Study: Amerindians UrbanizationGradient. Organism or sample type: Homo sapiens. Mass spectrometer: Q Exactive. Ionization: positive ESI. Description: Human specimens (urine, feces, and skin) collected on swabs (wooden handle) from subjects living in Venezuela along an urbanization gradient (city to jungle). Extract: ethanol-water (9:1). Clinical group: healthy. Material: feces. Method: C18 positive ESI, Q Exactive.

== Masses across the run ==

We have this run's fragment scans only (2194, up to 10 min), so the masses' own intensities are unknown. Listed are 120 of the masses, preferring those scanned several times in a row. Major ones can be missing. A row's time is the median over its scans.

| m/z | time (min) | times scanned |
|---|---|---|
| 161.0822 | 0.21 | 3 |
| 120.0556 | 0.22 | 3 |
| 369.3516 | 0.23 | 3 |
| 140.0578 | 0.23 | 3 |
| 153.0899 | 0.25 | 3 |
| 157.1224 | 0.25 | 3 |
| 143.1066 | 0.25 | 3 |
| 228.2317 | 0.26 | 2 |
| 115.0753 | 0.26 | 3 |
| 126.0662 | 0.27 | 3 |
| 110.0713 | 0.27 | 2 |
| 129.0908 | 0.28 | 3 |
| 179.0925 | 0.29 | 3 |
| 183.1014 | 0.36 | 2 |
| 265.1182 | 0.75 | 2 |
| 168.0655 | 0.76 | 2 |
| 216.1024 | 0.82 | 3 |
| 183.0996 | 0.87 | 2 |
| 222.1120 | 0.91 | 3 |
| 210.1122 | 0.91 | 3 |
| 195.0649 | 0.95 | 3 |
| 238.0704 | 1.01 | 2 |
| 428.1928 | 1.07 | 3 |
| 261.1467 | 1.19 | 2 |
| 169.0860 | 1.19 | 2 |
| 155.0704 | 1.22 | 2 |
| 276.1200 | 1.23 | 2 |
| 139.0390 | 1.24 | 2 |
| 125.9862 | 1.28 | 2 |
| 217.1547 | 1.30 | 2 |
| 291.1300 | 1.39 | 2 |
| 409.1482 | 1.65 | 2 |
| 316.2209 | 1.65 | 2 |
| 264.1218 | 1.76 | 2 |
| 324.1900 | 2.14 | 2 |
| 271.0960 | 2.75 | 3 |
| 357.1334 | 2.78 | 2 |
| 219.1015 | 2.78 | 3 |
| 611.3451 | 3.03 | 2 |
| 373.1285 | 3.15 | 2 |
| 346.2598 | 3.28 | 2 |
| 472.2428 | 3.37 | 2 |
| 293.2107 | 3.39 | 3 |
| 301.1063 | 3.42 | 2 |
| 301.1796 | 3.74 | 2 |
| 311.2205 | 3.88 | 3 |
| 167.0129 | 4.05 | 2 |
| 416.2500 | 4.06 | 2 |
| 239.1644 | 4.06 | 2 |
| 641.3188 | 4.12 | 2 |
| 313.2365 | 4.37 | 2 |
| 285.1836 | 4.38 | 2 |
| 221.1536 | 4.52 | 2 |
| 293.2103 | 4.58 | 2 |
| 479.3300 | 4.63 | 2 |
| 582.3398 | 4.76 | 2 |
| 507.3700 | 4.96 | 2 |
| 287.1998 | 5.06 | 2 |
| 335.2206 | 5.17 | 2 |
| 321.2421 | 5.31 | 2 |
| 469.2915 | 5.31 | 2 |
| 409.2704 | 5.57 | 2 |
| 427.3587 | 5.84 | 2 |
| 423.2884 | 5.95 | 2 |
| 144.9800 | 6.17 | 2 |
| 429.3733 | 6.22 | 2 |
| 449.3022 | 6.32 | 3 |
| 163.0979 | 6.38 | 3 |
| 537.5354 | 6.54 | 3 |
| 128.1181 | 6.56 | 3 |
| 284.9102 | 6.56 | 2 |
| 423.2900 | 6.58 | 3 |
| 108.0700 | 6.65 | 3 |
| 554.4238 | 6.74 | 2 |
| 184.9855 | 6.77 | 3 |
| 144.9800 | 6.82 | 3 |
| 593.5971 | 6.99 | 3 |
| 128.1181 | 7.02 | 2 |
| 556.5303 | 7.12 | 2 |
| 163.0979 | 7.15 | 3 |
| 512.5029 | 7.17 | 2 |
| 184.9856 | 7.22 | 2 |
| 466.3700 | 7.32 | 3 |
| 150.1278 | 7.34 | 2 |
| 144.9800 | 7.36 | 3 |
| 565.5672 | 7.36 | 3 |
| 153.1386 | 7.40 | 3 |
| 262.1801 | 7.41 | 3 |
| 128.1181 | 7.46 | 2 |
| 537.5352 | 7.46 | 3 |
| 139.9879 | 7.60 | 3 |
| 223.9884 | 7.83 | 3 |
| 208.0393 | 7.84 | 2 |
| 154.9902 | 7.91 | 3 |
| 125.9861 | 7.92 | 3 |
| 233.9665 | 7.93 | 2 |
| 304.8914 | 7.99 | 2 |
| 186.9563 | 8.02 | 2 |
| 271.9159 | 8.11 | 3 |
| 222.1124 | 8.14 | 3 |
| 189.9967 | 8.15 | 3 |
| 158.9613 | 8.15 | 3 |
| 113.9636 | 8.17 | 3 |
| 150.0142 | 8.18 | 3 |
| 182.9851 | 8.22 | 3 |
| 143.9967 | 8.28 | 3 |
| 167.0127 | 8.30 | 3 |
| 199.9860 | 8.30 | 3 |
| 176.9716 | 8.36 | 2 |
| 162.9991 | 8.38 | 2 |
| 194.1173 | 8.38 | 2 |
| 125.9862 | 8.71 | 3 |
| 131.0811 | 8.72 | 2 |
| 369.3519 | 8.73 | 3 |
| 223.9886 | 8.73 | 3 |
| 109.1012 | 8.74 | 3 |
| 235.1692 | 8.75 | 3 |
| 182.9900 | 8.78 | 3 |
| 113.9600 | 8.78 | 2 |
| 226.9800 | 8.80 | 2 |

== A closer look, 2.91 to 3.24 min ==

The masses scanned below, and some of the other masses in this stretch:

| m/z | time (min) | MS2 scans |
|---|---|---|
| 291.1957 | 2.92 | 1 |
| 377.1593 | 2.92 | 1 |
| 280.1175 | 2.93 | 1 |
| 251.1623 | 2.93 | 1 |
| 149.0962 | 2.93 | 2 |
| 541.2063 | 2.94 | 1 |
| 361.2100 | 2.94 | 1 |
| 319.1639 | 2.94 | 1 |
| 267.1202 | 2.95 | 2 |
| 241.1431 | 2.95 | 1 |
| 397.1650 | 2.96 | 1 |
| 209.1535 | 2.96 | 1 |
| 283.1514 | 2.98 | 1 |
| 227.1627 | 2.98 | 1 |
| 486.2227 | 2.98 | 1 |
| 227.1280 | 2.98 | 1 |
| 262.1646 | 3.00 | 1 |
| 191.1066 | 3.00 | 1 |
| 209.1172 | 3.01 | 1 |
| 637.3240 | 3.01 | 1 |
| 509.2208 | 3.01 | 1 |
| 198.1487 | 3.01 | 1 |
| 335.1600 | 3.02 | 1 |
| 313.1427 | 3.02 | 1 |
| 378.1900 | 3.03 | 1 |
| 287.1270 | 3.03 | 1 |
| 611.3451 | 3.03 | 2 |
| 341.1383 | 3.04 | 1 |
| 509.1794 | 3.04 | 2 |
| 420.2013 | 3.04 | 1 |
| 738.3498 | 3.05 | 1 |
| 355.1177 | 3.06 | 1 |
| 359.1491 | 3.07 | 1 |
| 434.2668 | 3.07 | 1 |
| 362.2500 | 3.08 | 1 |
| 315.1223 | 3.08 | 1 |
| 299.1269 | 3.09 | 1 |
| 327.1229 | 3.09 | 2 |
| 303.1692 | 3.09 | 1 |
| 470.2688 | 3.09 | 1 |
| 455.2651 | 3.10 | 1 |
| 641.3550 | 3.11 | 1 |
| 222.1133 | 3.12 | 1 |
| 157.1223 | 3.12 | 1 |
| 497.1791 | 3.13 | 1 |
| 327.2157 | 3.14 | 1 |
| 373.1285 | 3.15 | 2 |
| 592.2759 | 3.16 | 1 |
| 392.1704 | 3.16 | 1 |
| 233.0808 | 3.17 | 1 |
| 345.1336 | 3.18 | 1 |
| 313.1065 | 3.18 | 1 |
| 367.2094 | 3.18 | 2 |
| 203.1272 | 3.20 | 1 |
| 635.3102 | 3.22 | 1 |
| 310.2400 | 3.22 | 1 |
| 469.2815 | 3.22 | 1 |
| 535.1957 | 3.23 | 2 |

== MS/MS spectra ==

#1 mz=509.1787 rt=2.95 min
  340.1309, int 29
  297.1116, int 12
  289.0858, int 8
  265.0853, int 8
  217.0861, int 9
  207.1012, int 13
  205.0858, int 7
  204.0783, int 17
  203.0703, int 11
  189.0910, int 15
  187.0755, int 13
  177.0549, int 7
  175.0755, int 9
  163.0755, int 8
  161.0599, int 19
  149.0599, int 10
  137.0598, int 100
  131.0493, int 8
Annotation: Reads as calcium adduct ion (CaC16H39NO12S+). (p = 0.60)

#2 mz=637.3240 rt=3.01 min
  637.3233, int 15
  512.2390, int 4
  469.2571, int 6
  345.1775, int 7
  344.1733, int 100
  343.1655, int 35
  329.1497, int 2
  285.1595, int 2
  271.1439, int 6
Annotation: Ion C34H45N4O8+, likely [2M+H]+ of C17H22N2O4; structure open. Another ion of the same compound would help confirm this. (p = 0.81).
Fragment ions:
  271.1439: C16H19N2O2+
  343.1655: C19H23N2O4+
  344.1733: C19H24N2O4+•
  512.2390: C27H34N3O7+
  637.3233: C34H45N4O8+ (precursor)

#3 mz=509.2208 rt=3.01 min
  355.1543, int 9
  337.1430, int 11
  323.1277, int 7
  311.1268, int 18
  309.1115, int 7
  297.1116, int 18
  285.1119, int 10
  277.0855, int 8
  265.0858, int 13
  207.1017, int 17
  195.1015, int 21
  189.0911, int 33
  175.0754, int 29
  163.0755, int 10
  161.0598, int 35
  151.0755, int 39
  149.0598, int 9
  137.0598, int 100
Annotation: Ion C29H33O8+, likely [M+H]+ of C29H32O8; structure open. (p = 0.84).
Fragment ions:
  137.0598: C8H9O2+
  149.0598: C9H9O2+
  151.0755: C9H11O2+
  161.0598: C10H9O2+
  163.0755: C10H11O2+
  175.0754: C11H11O2+
  189.0911: C12H13O2+
  195.1015: C11H15O3+
  207.1017: C12H15O3+
  265.0858: C17H13O3+
  277.0855: C18H13O3+
  285.1119: C17H17O4+
  297.1116: C18H17O4+
  309.1115: C19H17O4+
  311.1268: C19H19O4+
  323.1277: C20H19O4+
  337.1430: C21H21O4+
  355.1543: C21H23O5+

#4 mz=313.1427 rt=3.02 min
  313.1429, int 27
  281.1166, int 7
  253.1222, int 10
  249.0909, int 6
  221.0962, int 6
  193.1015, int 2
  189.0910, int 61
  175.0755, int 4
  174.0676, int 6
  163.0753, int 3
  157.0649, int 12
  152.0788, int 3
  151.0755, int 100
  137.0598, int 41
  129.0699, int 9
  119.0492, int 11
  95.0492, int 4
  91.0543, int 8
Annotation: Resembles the [M+H-H2O]+ spectrum of 1-(4-hydroxy-3-methoxyphenyl)-6-methoxy-2,3-dimethyl-3,4-dihydro-1H-naphthalene-2,7-diol (COc1cc(C2c3cc(O)c(OC)cc3CC(C)C2(C)O)ccc1O, m/z 327.1591); the precursor differs by -CH2. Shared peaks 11, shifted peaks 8. That gives C19H21O4+. The scaffold is a hypothesis.
Fragment ions:
  91.0543: C7H7+
  119.0492: C8H7O+
  129.0699: C10H9+
  137.0598: C8H9O2+
  151.0755: C9H11O2+
  157.0649: C11H9O+
  175.0755: C11H11O2+
  189.0910: C12H13O2+
  313.1429: C19H21O4+ (precursor)

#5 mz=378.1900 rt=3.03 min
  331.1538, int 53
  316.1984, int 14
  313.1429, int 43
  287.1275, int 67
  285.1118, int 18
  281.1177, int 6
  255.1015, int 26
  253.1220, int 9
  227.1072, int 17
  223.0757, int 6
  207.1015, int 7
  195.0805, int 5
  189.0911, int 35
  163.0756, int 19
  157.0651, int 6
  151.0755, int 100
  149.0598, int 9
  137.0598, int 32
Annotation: Tentatively Dihydrodehydrodiconiferyl alcohol, COc1cc(C2Oc3c(OC)cc(CCCO)cc3C2CO)ccc1O or a related isomer (C20H24O6, [M+NH4]+). (p = 0.62).
Possible structures for C20H24O6 [M+NH4]+ (probability):
  Dihydrodehydrodiconiferyl alcohol, COc1cc(C2Oc3c(OC)cc(CCCO)cc3C2CO)ccc1O (0.35)
  COc1cc(C2Oc3c(OC)cc(C(O)C(C)O)cc3C2C)ccc1O (0.06)
  other (0.59)
Fragment ions:
  137.0598: C8H9O2+
  149.0598: C9H9O2+
  151.0755: C9H11O2+
  157.0651: C11H9O+
  163.0756: C10H11O2+
  189.0911: C12H13O2+
  195.0805: C14H11O+
  207.1015: C12H15O3+
  227.1072: C15H15O2+
  253.1220: C17H17O2+
  281.1177: C18H17O3+
  285.1118: C17H17O4+
  287.1275: C17H19O4+
  313.1429: C19H21O4+
  331.1538: C19H23O5+

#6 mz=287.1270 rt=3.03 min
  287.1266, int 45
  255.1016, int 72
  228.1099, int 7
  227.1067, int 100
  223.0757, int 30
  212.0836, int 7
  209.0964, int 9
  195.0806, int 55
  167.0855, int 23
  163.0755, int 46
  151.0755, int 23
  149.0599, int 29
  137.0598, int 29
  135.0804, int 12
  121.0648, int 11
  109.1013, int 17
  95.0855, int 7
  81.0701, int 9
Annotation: The ion is C17H19O4+. (p = 1.00). Likely class: Stilbenes.
Fragment ions:
  81.0701: C6H9+
  95.0855: C7H11+
  109.1013: C8H13+
  121.0648: C8H9O+
  135.0804: C9H11O+
  137.0598: C8H9O2+
  149.0599: C9H9O2+
  151.0755: C9H11O2+
  163.0755: C10H11O2+
  167.0855: C13H11+
  195.0806: C14H11O+
  209.0964: C15H13O+
  223.0757: C15H11O2+
  227.1067: C15H15O2+
  255.1016: C16H15O3+
  287.1266: C17H19O4+ (precursor)

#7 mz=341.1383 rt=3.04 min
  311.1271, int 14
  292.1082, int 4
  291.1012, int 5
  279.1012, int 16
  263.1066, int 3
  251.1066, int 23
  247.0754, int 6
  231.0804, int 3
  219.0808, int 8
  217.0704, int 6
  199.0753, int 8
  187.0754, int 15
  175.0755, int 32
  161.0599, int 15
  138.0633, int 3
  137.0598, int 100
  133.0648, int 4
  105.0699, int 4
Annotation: The ion is C20H21O5+. (p = 1.00).
Fragment ions:
  133.0648: C9H9O+
  137.0598: C8H9O2+
  161.0599: C10H9O2+
  175.0755: C11H11O2+
  187.0754: C12H11O2+
  199.0753: C13H11O2+
  219.0808: C16H11O+
  247.0754: C17H11O2+
  251.1066: C17H15O2+
  279.1012: C18H15O3+
  291.1012: C19H15O3+
  311.1271: C19H19O4+

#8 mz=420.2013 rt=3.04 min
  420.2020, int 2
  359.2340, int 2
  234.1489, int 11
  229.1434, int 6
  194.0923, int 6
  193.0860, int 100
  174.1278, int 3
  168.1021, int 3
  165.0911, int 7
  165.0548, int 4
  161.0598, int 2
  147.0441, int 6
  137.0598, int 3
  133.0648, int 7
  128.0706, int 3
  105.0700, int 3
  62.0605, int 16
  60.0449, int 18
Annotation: Ion C22H30NO7+, likely [M+NH4]+ of C22H26O7; structure open. (p = 0.78).
Possible structures for C22H26O7 [M+NH4]+ (probability):
  C=CCc1cc(OC)c(OC(C)C(O)c2cc(OC)c3c(c2)OCO3)c(OC)c1 (0.33)
  other (0.67)
Fragment ions:
  133.0648: C9H9O+
  147.0441: C9H7O2+
  165.0911: C10H13O2+
  193.0860: C11H13O3+
  229.1434: C12H21O4+
  234.1489: C14H20NO2+
  420.2020: C22H30NO7+ (precursor)

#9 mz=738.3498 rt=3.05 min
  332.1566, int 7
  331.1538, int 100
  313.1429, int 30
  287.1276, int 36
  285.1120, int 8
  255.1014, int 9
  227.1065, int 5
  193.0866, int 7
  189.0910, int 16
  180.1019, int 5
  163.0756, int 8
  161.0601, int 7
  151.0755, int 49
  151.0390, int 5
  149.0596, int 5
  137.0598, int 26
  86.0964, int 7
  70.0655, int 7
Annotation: Appears at about the same time as scan 5, and together they fit one molecule, C20H24O6, as [M+NH4]+ there and [2M+NH4]+ here. Tentatively Dihydrodehydrodiconiferyl alcohol, COc1cc(C2Oc3c(OC)cc(CCCO)cc3C2CO)ccc1O or a related isomer (C20H24O6, [2M+NH4]+). Another ion of the same compound would help confirm this. (p = 0.56).
Fragment ions:
  70.0655: C4H8N+
  86.0964: C5H12N+
  137.0598: C8H9O2+
  149.0596: C9H9O2+
  151.0390: C8H7O3+
  151.0755: C9H11O2+
  161.0601: C10H9O2+
  163.0756: C10H11O2+
  180.1019: C10H14NO2+
  189.0910: C12H13O2+
  193.0866: C11H13O3+
  227.1065: C15H15O2+
  255.1014: C16H15O3+
  285.1120: C17H17O4+
  287.1276: C17H19O4+
  313.1429: C19H21O4+
  331.1538: C19H23O5+

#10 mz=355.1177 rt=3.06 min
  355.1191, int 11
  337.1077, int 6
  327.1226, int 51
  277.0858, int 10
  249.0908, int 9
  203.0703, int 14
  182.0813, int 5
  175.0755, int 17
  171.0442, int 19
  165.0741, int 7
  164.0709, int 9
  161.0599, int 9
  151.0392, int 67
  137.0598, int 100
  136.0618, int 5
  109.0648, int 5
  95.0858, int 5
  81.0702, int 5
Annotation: The ion is C20H19O6+. (p = 1.00).
Possible structures (probability):
  COc1cc(C2Oc3c(OC)cc(C=CC=O)cc3C2C=O)ccc1O as [M+H]+ (0.20)
  COc1cc(C=C(C=O)C(C=O)=Cc2ccc(O)c(OC)c2)ccc1O as [M+H]+ (0.08)
  COc1cc(C2OC(=O)C3C(c4ccc(O)c(OC)c4)OCC23)ccc1O as [M+H-H2O]+ (0.04)
  COc1cc(C(=O)C2COCC2C(=O)c2ccc(O)c(OC)c2)ccc1O as [M+H-H2O]+ (0.03)
  Preussidone, COc1cc(C2=CC(=O)C(C)(c3ccc(O)c(OC)c3)C2=O)ccc1O as [M+H]+ (0.03)
  other (0.62)
Fragment ions:
  81.0702: C6H9+
  95.0858: C7H11+
  109.0648: C7H9O+
  137.0598: C8H9O2+
  151.0392: C8H7O3+
  161.0599: C10H9O2+
  171.0442: C11H7O2+
  175.0755: C11H11O2+
  203.0703: C12H11O3+
  249.0908: C17H13O2+
  277.0858: C18H13O3+
  327.1226: C19H19O5+
  337.1077: C20H17O5+
  355.1191: C20H19O6+ (precursor)

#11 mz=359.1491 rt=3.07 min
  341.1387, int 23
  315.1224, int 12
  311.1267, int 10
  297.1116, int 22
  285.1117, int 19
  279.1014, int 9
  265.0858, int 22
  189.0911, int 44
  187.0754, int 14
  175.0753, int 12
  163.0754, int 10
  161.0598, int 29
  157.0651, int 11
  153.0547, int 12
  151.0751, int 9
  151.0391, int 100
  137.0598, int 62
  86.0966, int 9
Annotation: Ion C20H23O6+, likely [M+H]+ of C20H22O6; structure open. (p = 0.90).
Possible structures for C20H22O6 [M+H]+ (probability):
  COc1cc(C(=O)C2COC(c3ccc(O)c(OC)c3)C2C)ccc1O (0.04)
  COc1cc(CC2COCC2C(=O)c2ccc(O)c(OC)c2)ccc1O (0.04)
  pinoresinol, COc1cc(C2OCC3C(c4ccc(O)c(OC)c4)OCC23)ccc1O (0.03)
  other (0.89)
Fragment ions:
  137.0598: C8H9O2+
  151.0391: C8H7O3+
  151.0751: C9H11O2+
  153.0547: C8H9O3+
  157.0651: C11H9O+
  161.0598: C10H9O2+
  163.0754: C10H11O2+
  175.0753: C11H11O2+
  187.0754: C12H11O2+
  189.0911: C12H13O2+
  265.0858: C17H13O3+
  279.1014: C18H15O3+
  285.1117: C17H17O4+
  297.1116: C18H17O4+
  311.1267: C19H19O4+
  315.1224: C18H19O5+
  341.1387: C20H21O5+

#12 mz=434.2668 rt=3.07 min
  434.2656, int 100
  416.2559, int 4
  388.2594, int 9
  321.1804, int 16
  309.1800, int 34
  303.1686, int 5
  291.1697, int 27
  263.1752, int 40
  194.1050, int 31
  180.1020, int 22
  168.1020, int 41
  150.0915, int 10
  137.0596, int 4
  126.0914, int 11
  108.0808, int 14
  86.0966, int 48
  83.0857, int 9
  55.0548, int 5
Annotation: The ion is C23H36N3O5+. (p = 0.98).
Fragment ions:
  55.0548: C4H7+
  83.0857: C6H11+
  86.0966: C5H12N+
  108.0808: C7H10N+
  126.0914: C7H12NO+
  137.0596: C8H9O2+
  150.0915: C9H12NO+
  168.1020: C9H14NO2+
  180.1020: C10H14NO2+
  194.1050: C10H14N2O2+•
  263.1752: C15H23N2O2+
  291.1697: C16H23N2O3+
  309.1800: C16H25N2O4+
  321.1804: C17H25N2O4+
  388.2594: C22H34N3O3+
  416.2559: C23H34N3O4+
  434.2656: C23H36N3O5+ (precursor)

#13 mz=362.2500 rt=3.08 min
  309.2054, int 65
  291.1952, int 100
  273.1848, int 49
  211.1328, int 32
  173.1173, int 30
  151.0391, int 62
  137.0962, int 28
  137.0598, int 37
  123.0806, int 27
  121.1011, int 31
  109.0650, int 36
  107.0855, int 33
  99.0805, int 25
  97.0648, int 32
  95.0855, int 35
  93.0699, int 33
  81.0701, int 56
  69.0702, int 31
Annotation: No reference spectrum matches. No formula scored well. Fragments with one fitting formula: 107.0855 C8H11+, 95.0855 C7H11+, 93.0699 C7H9+, 81.0701 C6H9+, 69.0702 C5H9+.

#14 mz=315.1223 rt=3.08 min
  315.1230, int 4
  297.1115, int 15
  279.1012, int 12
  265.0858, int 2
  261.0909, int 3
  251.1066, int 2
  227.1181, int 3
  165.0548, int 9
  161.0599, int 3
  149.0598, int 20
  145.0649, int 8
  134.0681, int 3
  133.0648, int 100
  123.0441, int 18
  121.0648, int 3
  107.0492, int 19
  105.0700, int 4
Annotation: Ion C18H19O5+, likely [M+H]+ of C18H18O5; structure open. (p = 0.99). Likely class: Furanoid lignans.
Possible structures for C18H18O5 [M+H]+ (probability):
  5-Hydroxyenterolactone, O=C1OCC(Cc2cccc(O)c2)C1Cc1cc(O)cc(O)c1 (0.26)
  4'-Hydroxyenterolactone, O=C1OCC(Cc2ccc(O)c(O)c2)C1Cc1cccc(O)c1 (0.10)
  4-Hydroxyenterolactone, O=C1OCC(Cc2cccc(O)c2)C1Cc1ccc(O)c(O)c1 (0.08)
  6'-Hydroxyenterolactone, O=C1OCC(Cc2cc(O)ccc2O)C1Cc1cccc(O)c1 (0.04)
  6-Hydroxyenterolactone, O=C1OCC(Cc2cccc(O)c2)C1Cc1cc(O)ccc1O (0.04)
  other (0.48)
Fragment ions:
  107.0492: C7H7O+
  123.0441: C7H7O2+
  133.0648: C9H9O+
  145.0649: C10H9O+
  149.0598: C9H9O2+
  165.0548: C9H9O3+
  279.1012: C18H15O3+
  297.1115: C18H17O4+
  315.1230: C18H19O5+ (precursor)

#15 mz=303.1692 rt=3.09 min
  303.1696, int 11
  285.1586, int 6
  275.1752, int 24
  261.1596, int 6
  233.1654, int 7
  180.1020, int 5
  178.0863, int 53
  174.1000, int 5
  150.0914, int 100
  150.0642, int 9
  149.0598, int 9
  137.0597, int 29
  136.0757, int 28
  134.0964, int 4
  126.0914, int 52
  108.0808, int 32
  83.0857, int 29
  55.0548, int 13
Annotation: The ion is C17H23N2O3+. (p = 0.99).
Fragment ions:
  55.0548: C4H7+
  83.0857: C6H11+
  108.0808: C7H10N+
  126.0914: C7H12NO+
  134.0964: C9H12N+
  136.0757: C8H10NO+
  137.0597: C8H9O2+
  149.0598: C9H9O2+
  150.0914: C9H12NO+
  178.0863: C10H12NO2+
  180.1020: C10H14NO2+
  233.1654: C14H21N2O+
  261.1596: C15H21N2O2+
  275.1752: C16H23N2O2+
  285.1586: C17H21N2O2+
  303.1696: C17H23N2O3+ (precursor)

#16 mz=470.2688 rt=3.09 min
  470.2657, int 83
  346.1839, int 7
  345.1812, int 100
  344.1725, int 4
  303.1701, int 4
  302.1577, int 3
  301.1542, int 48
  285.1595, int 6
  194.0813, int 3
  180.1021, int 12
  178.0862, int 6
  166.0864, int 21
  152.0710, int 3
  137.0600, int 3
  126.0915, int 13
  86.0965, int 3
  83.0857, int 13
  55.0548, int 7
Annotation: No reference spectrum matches. No formula scored well. Fragments with one fitting formula: 83.0857 C6H11+, 55.0548 C4H7+.

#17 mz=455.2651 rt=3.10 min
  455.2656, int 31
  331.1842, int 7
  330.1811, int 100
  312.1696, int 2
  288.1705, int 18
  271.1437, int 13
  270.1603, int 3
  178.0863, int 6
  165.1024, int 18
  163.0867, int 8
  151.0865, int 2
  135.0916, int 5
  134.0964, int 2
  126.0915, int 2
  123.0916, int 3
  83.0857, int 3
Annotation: The ion is C25H35N4O4+. (p = 0.91).
Fragment ions:
  135.0916: C8H11N2+
  163.0867: C9H11N2O+
  165.1024: C9H13N2O+
  178.0863: C10H12NO2+
  271.1437: C16H19N2O2+
  288.1705: C16H22N3O2+
  330.1811: C18H24N3O3+
  455.2656: C25H35N4O4+ (precursor)

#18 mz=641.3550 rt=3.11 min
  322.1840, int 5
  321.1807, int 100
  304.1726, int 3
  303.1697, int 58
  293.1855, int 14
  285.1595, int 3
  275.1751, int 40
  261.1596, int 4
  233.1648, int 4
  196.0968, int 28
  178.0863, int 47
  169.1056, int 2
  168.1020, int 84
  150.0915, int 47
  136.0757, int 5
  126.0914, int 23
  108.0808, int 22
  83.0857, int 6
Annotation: Ion formula probably C34H49N4O8+. Another ion of the same compound would help confirm this. (p = 0.89).
Fragment ions:
  83.0857: C6H11+
  108.0808: C7H10N+
  126.0914: C7H12NO+
  136.0757: C8H10NO+
  150.0915: C9H12NO+
  168.1020: C9H14NO2+
  178.0863: C10H12NO2+
  196.0968: C10H14NO3+
  233.1648: C14H21N2O+
  275.1751: C16H23N2O2+
  293.1855: C16H25N2O3+
  303.1697: C17H23N2O3+
  321.1807: C17H25N2O4+

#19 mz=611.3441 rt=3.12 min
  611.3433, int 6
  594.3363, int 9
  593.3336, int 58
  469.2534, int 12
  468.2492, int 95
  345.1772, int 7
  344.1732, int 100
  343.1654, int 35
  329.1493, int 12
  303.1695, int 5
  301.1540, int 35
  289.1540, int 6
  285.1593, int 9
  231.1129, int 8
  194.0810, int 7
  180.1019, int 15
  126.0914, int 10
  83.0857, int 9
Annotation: Ion C33H47N4O7+, likely [M+H]+ of C33H46N4O7; structure open. (p = 0.97). Likely class: Tetrapyrroles and derivatives.
Fragment ions:
  83.0857: C6H11+
  126.0914: C7H12NO+
  180.1019: C10H14NO2+
  194.0810: C10H12NO3+
  231.1129: C13H15N2O2+
  285.1593: C17H21N2O2+
  289.1540: C16H21N2O3+
  301.1540: C17H21N2O3+
  303.1695: C17H23N2O3+
  329.1493: C18H21N2O4+
  343.1654: C19H23N2O4+
  344.1732: C19H24N2O4+•
  468.2492: C26H34N3O5+
  593.3336: C33H45N4O6+
  611.3433: C33H47N4O7+ (precursor)

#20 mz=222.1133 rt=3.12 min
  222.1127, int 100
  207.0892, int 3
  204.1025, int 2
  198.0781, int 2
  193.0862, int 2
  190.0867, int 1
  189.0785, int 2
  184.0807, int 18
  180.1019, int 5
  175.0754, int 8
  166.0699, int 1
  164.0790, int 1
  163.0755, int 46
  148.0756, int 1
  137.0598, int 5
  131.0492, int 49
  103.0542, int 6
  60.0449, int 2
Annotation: Tentatively N-[3-(4-hydroxy-3-methoxyphenyl)prop-2-enyl]acetamide, COc1cc(C=CCNC(C)=O)ccc1O (C12H15NO3, [M+H]+). (p = 0.64). Likely class: Phenols.
Possible structures for C12H15NO3 [M+H]+ (probability):
  N-[3-(4-hydroxy-3-methoxyphenyl)prop-2-enyl]acetamide, COc1cc(C=CCNC(C)=O)ccc1O (0.64)
  other (0.36)
Fragment ions:
  60.0449: C2H6NO+
  103.0542: C8H7+
  131.0492: C9H7O+
  137.0598: C8H9O2+
  163.0755: C10H11O2+
  175.0754: C11H11O2+
  180.1019: C10H14NO2+
  222.1127: C12H16NO3+ (precursor)

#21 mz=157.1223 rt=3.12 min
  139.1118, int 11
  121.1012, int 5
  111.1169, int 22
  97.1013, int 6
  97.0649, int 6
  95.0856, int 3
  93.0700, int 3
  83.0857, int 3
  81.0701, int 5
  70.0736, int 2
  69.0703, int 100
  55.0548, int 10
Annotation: Ion C9H17O2+, likely [M+H]+ of C9H16O2; structure open. (p = 1.00). Likely class: Lactones.
Possible structures for C9H16O2 [M+H]+ (probability):
  Delta-nonalactone, CCCCC1CCCC(=O)O1 (0.05)
  5-butan-2-yl-3-methyloxolan-2-one, CCC(C)C1CC(C)C(=O)O1 (0.04)
  3-methyl-6-propyloxan-2-one, CCCC1CCC(C)C(=O)O1 (0.04)
  7-ethyl-3-methyloxepan-2-one, CCC1CCCC(C)C(=O)O1 (0.04)
  other (0.83)
Fragment ions:
  55.0548: C4H7+
  69.0703: C5H9+
  81.0701: C6H9+
  97.0649: C6H9O+
  97.1013: C7H13+
  111.1169: C8H15+
  139.1118: C9H15O+

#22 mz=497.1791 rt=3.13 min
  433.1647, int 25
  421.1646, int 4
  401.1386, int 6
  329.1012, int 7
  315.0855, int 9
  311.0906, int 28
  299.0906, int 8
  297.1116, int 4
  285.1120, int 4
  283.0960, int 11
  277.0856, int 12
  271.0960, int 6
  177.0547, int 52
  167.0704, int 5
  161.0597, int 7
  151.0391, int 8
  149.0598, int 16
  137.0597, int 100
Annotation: Ion C27H29O9+, likely [M+H]+ of C27H28O9; structure open. (p = 0.89).
Fragment ions:
  137.0597: C8H9O2+
  149.0598: C9H9O2+
  151.0391: C8H7O3+
  161.0597: C10H9O2+
  167.0704: C9H11O3+
  177.0547: C10H9O3+
  271.0960: C16H15O4+
  277.0856: C18H13O3+
  283.0960: C17H15O4+
  285.1120: C17H17O4+
  299.0906: C17H15O5+
  311.0906: C18H15O5+
  315.0855: C17H15O6+
  329.1012: C18H17O6+
  401.1386: C25H21O5+
  421.1646: C25H25O6+
  433.1647: C26H25O6+

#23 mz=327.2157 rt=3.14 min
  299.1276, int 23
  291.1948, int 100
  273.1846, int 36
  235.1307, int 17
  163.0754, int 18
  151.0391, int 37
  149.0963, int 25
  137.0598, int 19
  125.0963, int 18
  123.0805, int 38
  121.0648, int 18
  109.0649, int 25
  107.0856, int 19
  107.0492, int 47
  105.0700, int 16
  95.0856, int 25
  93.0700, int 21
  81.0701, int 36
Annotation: Ion formula probably C18H31O5+. (p = 0.83).
Possible structures (probability):
  delta14-10-PhytoF, CCC(O)C=CC1OC(C(O)CCCCCCCC(=O)O)CC1O as [M+H-H2O]+ (0.15)
  CCC(O)C1CC(C=CC=CCCCCCCCC(=O)O)OO1 as [M+H]+ (0.05)
  other (0.80)
Fragment ions:
  81.0701: C6H9+
  93.0700: C7H9+
  95.0856: C7H11+
  105.0700: C8H9+
  107.0492: C7H7O+
  107.0856: C8H11+
  109.0649: C7H9O+
  121.0648: C8H9O+
  123.0805: C8H11O+
  125.0963: C8H13O+
  137.0598: C8H9O2+
  149.0963: C10H13O+
  151.0391: C8H7O3+
  163.0754: C10H11O2+
  273.1846: C18H25O2+
  291.1948: C18H27O3+

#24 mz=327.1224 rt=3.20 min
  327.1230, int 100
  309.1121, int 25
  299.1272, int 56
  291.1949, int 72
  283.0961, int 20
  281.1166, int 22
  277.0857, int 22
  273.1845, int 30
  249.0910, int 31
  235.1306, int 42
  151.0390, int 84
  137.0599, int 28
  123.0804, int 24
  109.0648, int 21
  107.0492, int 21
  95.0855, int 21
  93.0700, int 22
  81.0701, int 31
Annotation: The ion is C19H19O5+. (p = 1.00).
Fragment ions:
  81.0701: C6H9+
  93.0700: C7H9+
  95.0855: C7H11+
  107.0492: C7H7O+
  109.0648: C7H9O+
  123.0804: C8H11O+
  137.0599: C8H9O2+
  151.0390: C8H7O3+
  249.0910: C17H13O2+
  277.0857: C18H13O3+
  281.1166: C18H17O3+
  283.0961: C17H15O4+
  299.1272: C18H19O4+
  309.1121: C19H17O4+
  327.1230: C19H19O5+ (precursor)

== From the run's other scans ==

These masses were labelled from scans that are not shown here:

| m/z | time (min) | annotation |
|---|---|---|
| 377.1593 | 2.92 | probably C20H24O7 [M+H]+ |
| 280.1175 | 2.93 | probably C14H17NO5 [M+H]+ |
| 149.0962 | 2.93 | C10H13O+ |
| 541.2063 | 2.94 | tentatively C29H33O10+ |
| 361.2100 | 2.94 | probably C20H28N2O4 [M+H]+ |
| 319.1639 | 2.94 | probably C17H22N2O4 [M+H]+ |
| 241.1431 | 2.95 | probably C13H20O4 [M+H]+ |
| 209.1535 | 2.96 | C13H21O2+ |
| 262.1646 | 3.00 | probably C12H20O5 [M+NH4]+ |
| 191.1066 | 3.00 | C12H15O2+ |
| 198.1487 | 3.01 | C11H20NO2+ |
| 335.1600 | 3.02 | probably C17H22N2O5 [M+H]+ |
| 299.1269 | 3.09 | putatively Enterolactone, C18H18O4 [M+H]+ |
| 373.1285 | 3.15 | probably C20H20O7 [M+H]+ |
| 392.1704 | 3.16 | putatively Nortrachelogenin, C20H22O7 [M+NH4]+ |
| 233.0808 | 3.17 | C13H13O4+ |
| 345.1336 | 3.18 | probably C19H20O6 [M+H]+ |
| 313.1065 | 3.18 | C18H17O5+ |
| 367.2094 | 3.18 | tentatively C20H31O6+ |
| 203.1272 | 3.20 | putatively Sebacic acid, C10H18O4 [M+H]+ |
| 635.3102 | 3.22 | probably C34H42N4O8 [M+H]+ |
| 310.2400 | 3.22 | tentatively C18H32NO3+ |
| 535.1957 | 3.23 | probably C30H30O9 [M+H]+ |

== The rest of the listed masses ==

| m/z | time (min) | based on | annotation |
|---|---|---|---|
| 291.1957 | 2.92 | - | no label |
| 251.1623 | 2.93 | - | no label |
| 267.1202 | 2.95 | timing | probably [M+Na]+ of the molecule that gives 262.1646 (C12H20O5) |
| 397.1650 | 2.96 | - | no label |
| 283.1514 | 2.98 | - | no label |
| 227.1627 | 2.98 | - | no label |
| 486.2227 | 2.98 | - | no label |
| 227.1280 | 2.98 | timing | probably [M+H-H2O]+ of the molecule that gives 262.1646 (C12H20O5) |
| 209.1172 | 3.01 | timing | probably [M+H-2H2O]+ of the molecule that gives 262.1646 (C12H20O5) |
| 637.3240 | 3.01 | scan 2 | probably C17H22N2O4 [2M+H]+ |
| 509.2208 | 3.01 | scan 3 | probably C29H32O8 [M+H]+ |
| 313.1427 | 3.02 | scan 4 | C19H21O4+ |
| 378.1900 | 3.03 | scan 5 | tentatively Dihydrodehydrodiconiferyl alcohol or an isomer, C20H24O6 [M+NH4]+ |
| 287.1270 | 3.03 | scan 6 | C17H19O4+ |
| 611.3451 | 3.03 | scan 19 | probably C33H46N4O7 [M+H]+ |
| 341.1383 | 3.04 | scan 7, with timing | probably [M+H-H2O]+ of the molecule that gives 359.1491 (C20H22O6) |
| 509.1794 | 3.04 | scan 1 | probably a calcium adduct ion |
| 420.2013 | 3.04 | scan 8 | probably C22H26O7 [M+NH4]+ |
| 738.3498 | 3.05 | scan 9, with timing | probably [2M+NH4]+ of the molecule that gives 378.1900 (tentatively Dihydrodehydrodiconiferyl alcohol or an isomer) |
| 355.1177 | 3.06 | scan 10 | C20H19O6+ |
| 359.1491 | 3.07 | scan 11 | probably C20H22O6 [M+H]+ |
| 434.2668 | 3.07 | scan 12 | C23H36N3O5+ |
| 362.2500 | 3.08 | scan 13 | no label |
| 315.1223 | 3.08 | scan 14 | probably C18H18O5 [M+H]+ |
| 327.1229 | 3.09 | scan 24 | C19H19O5+ |
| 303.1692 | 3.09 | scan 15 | C17H23N2O3+ |
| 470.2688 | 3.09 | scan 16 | no label |
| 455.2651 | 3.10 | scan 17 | C25H35N4O4+ |
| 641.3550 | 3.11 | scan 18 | tentatively C34H49N4O8+ |
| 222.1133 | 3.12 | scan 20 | tentatively N-[3-(4-hydroxy-3-methoxyphenyl)prop-2-enyl]acetamide, C12H15NO3 [M+H]+ |
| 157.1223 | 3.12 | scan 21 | probably C9H16O2 [M+H]+ |
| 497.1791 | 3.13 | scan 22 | probably C27H28O9 [M+H]+ |
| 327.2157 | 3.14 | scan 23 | tentatively C18H31O5+ |
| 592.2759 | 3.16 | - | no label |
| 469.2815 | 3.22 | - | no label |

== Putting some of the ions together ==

- At 3.00 min, 4 masses probably come from one molecule, C12H20O5: 262.1646 [M+NH4]+, 267.1202 [M+Na]+, 227.1280 [M+H-H2O]+ and 209.1172 [M+H-2H2O]+.
- At 3.03 min, 2 masses probably come from one molecule, tentatively Dihydrodehydrodiconiferyl alcohol or an isomer (C20H24O6): 378.1900 [M+NH4]+ and 738.3498 [2M+NH4]+.
- At 3.07 min, 2 masses probably come from one molecule, C20H22O6: 359.1491 [M+H]+ and 341.1383 [M+H-H2O]+.